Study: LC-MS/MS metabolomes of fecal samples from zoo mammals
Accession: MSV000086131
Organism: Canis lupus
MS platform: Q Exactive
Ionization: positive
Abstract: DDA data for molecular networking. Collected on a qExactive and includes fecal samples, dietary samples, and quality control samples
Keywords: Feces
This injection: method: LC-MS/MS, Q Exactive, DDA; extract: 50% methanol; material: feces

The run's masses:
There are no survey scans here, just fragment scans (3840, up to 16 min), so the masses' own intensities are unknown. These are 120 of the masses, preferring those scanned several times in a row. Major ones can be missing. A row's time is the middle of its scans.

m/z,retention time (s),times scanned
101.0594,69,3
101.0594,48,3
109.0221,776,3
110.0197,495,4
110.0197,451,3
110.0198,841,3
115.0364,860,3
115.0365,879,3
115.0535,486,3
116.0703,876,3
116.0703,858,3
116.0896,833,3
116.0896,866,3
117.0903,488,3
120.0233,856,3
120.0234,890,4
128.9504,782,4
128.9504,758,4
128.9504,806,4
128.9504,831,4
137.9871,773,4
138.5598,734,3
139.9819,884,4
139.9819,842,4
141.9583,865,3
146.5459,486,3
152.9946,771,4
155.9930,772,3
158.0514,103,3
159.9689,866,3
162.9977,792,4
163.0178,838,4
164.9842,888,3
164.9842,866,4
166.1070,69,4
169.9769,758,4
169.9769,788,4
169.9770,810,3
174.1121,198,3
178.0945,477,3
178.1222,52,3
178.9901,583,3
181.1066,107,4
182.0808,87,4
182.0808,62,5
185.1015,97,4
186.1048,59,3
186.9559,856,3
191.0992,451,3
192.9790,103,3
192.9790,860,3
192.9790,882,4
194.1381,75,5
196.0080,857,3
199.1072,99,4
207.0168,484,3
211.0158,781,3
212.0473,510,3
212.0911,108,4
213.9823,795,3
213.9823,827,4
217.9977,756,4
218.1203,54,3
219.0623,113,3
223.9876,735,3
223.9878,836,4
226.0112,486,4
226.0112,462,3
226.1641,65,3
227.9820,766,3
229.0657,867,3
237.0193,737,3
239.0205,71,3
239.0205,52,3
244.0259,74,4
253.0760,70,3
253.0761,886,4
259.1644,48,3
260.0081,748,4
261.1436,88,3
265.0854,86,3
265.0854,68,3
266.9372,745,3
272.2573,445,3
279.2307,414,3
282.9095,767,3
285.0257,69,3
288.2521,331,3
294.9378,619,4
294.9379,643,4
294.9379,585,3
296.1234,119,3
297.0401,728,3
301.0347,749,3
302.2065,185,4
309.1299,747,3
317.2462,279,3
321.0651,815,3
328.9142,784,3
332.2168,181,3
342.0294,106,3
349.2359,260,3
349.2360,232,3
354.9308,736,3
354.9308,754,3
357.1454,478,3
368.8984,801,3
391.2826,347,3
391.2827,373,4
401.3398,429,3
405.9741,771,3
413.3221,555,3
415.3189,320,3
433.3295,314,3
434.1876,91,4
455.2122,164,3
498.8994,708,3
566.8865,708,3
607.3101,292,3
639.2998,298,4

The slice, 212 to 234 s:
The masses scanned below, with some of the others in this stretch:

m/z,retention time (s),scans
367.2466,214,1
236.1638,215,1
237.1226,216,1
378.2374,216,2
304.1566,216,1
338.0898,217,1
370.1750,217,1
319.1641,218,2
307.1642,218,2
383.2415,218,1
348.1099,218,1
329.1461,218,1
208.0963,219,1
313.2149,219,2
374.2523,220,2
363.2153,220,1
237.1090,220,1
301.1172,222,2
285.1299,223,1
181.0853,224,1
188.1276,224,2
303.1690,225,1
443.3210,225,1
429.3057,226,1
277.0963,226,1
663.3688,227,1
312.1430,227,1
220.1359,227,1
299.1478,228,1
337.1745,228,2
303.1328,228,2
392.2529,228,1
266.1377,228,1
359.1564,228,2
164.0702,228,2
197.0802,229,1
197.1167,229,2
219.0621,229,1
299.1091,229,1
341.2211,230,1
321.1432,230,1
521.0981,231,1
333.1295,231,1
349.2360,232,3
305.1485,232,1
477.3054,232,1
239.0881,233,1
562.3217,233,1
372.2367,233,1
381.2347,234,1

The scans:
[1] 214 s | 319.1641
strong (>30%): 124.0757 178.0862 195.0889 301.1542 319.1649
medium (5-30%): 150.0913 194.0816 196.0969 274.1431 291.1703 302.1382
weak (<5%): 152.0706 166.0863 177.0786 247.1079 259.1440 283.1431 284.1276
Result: Ion formula C17H23N2O4+; adduct and structure open.

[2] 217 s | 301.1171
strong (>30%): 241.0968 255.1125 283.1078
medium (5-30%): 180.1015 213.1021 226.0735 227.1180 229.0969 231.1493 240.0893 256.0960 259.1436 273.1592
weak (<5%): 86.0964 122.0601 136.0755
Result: C16H17N2O4+; most likely C16H16N2O4 as [M+H]+. No structure assigned.
Ranked candidates for C16H16N2O4 [M+H]+: C=CC1=C(C)C(=CC2=NC(=O)C(CCC(=O)O)=C2C)NC1=O, p=0.10; other, p=0.90

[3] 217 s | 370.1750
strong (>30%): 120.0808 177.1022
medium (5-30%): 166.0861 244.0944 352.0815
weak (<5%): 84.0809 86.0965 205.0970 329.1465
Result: Tentatively Gly-Phe-Phe, NCC(=O)NC(Cc1ccccc1)C(=O)NC(Cc1ccccc1)C(=O)O or a related isomer (C20H23N3O4, [M+H]+). Class: Carboxylic acids and derivatives.

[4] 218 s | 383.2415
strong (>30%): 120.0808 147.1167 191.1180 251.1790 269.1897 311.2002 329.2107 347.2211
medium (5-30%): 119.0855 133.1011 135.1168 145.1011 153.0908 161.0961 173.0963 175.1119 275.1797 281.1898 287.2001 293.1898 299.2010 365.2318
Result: Formula only (level 4): ion C21H35O6+; adduct uncertain.

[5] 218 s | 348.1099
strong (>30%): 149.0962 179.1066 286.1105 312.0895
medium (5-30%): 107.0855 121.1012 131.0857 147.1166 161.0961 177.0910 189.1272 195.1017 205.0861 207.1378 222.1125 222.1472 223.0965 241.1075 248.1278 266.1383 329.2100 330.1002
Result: Losses from the precursor: H2O to 330.1002, 2 H2O to 312.0895. C14H22NO7S+; most likely C14H21NO7S as [M+H]+. No structure assigned.

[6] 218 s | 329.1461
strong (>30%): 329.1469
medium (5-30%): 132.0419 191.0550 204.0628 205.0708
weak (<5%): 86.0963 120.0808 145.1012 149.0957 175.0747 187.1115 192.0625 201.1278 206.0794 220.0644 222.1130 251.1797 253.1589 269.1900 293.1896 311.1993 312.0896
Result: Best ion formula, uncertain: C16H22N2NaO4+.

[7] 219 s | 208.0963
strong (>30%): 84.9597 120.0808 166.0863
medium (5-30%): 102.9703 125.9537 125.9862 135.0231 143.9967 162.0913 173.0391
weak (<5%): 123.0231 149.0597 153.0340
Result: N-acetylphenylalanine, CC(=O)NC(Cc1ccccc1)C(=O)O; C11H13NO3, [M+H]+. No standard was run. Class: Carboxylic acids and derivatives.
Ranked candidates for C11H13NO3 [M+H]+: N-acetylphenylalanine, CC(=O)NC(Cc1ccccc1)C(=O)O, p=0.92; other, p=0.08

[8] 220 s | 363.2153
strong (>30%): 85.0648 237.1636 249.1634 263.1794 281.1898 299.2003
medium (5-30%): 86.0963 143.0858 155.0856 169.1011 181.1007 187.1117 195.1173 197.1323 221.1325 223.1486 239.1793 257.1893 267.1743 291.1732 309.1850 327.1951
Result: Formula C21H30O5 ([M+H]+), rings plus double bonds: 7. No structure assigned.

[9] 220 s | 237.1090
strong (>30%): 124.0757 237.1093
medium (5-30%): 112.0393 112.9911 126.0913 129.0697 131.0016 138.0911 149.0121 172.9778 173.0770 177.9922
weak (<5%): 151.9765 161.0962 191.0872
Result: Ion formula C11H18NaO4+; adduct and structure open. This ion alone may not settle the call. Much of the strong signal is not assigned to this ion.

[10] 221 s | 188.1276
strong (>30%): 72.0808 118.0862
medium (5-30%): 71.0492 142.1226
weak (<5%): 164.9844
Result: C9H18NO3+; most likely C9H17NO3 as [M+H]+. No structure assigned. Class: Carboxylic acids and derivatives.
Ranked candidates for C9H17NO3 [M+H]+: 2-(butanoylamino)pentanoic acid, CCCC(=O)NC(CCC)C(=O)O, p=0.06; 3-methyl-2-(2-methylpropanoylamino)butanoic acid, CC(C)C(=O)NC(C(=O)O)C(C)C, p=0.06; Val-C4:0, CCCC(=O)NC(C(=O)O)C(C)C (in silico), p=0.04; other, p=0.84

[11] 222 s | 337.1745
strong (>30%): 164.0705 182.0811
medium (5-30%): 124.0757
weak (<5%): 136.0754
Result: C17H25N2O5+; most likely C17H24N2O5 as [M+H]+. No structure assigned. A better scan would help confirm this.

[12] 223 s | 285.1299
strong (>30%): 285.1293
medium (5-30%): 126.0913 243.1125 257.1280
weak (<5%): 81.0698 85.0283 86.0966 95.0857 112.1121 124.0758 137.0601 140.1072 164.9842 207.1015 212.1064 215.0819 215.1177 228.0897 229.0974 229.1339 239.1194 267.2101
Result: Low-mass fragments fit 95.0857 C7H11+. No confident formula. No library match.

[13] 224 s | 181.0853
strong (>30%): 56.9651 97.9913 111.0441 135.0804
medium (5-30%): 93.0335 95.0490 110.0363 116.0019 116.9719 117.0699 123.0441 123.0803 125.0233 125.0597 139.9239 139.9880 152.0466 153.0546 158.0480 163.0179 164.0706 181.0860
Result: Losses from the precursor: C2H4 to 153.0546, CH2O2 to 135.0804, CH2O2 + H2O to 117.0699. C10H13O3+; most likely C10H12O3 as [M+H]+. No structure assigned.

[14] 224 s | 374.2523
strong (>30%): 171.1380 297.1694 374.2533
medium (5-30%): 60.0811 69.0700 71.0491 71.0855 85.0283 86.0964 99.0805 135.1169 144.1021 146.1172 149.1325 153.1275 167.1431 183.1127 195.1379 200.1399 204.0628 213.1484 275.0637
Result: C19H36NO6+; most likely C19H35NO6 as [M+H]+. No structure assigned.

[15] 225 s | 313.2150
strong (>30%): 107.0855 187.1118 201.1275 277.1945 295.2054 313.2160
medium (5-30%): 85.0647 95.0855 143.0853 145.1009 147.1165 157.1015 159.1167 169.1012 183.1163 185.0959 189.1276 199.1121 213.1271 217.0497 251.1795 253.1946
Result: Ion formula C21H29O2+; adduct and structure open.

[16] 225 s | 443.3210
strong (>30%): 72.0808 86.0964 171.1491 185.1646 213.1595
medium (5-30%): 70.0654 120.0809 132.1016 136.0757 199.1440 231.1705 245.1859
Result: C22H43N4O5+; most likely C22H42N4O5 as [M+H]+. No structure assigned. Class: Polypeptides.

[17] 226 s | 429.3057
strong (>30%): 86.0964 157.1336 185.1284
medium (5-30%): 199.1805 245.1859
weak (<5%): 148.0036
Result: C21H41N4O5+; most likely C21H40N4O5 as [M+H]+. No structure assigned. Class: Polypeptides.

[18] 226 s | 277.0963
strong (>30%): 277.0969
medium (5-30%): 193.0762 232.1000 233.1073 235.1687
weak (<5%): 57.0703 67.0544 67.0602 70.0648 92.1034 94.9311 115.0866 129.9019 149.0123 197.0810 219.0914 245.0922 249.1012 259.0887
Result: Losses from the precursor: CO2 to 233.1073. C17H13N2O2+; most likely C17H12N2O2 as [M+H]+. No structure assigned.

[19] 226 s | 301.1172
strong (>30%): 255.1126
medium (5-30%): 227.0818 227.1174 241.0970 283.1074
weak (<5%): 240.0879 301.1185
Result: C16H17N2O4+; most likely C16H16N2O4 as [M+H]+. No structure assigned.
Ranked candidates for C16H16N2O4 [M+H]+: C=CC1=C(C)C(=CC2=C(C)C(=CCC(=O)O)C(=O)N2)NC1=O (in silico), p=0.05; C=CC1=C(C)C(=O)NC1=CC1=C(C)C(=CCC(=O)O)C(=O)N1 (in silico), p=0.05; other, p=0.90

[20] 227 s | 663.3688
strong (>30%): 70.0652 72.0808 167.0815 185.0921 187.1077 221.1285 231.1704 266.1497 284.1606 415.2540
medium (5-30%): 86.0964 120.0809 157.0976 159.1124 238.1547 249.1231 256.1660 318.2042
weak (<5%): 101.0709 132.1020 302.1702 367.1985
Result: Best ion formula, uncertain: C32H51N6O9+.

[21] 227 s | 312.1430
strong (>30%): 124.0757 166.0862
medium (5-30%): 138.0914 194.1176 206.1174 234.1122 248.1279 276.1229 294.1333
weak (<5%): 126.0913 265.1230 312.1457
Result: Ion formula C15H22NO6+; adduct and structure open.

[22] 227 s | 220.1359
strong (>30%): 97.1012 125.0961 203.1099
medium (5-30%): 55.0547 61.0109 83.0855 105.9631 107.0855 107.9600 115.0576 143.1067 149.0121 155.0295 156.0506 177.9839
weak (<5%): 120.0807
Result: Ion formula C10H22NO2S+; adduct and structure open.

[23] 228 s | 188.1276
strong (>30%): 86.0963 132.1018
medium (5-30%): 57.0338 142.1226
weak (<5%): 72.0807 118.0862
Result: C9H18NO3+; most likely C9H17NO3 as [M+H]+. No structure assigned.

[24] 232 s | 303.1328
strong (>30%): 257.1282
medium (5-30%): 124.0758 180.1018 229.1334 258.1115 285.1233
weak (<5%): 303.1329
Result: Ion formula C16H19N2O4+; adduct and structure open.

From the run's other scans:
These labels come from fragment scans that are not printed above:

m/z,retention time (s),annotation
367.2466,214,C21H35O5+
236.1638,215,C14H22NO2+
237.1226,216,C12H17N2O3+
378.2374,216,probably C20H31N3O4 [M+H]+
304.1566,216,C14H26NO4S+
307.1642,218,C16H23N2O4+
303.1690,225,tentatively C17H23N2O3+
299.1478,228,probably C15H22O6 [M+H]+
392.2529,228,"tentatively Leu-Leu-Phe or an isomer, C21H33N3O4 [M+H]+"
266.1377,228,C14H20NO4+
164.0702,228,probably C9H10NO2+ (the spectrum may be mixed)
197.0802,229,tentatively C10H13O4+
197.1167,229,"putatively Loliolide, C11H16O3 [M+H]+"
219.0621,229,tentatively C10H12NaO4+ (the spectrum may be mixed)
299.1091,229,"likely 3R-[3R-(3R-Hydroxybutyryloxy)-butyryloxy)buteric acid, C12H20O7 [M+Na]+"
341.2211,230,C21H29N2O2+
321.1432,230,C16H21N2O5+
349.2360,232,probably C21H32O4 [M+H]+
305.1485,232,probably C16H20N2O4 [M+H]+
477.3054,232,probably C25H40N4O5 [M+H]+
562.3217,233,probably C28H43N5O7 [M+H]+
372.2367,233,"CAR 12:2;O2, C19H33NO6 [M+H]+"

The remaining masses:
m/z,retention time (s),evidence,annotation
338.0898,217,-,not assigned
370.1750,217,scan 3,"tentatively Gly-Phe-Phe or an isomer, C20H23N3O4 [M+H]+"
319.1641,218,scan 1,C17H23N2O4+
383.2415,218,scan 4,C21H35O6+
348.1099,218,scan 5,probably C14H21NO7S [M+H]+
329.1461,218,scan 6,tentatively C16H22N2NaO4+
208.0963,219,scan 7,"N-acetylphenylalanine, C11H13NO3 [M+H]+"
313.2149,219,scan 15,C21H29O2+
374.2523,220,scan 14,probably C19H35NO6 [M+H]+
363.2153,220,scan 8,probably C21H30O5 [M+H]+
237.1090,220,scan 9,probably C11H18NaO4+ (the spectrum may be mixed)
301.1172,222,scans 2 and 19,probably C16H16N2O4 [M+H]+
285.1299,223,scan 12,not assigned
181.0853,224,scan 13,probably C10H12O3 [M+H]+
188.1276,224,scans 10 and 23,probably C9H17NO3 [M+H]+
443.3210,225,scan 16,probably C22H42N4O5 [M+H]+
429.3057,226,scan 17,probably C21H40N4O5 [M+H]+
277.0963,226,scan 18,probably C17H12N2O2 [M+H]+
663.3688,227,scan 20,tentatively C32H51N6O9+
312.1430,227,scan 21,C15H22NO6+
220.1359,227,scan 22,C10H22NO2S+
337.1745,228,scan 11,probably C17H24N2O5 [M+H]+
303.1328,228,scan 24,C16H19N2O4+
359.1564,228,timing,probably [M+Na]+ of the molecule that gives 337.1745 (C17H24N2O5)
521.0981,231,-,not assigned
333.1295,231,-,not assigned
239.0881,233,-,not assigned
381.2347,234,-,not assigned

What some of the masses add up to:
- At 228 s, 2 masses probably come from one molecule, C17H24N2O5: 337.1745 [M+H]+ and 359.1564 [M+Na]+.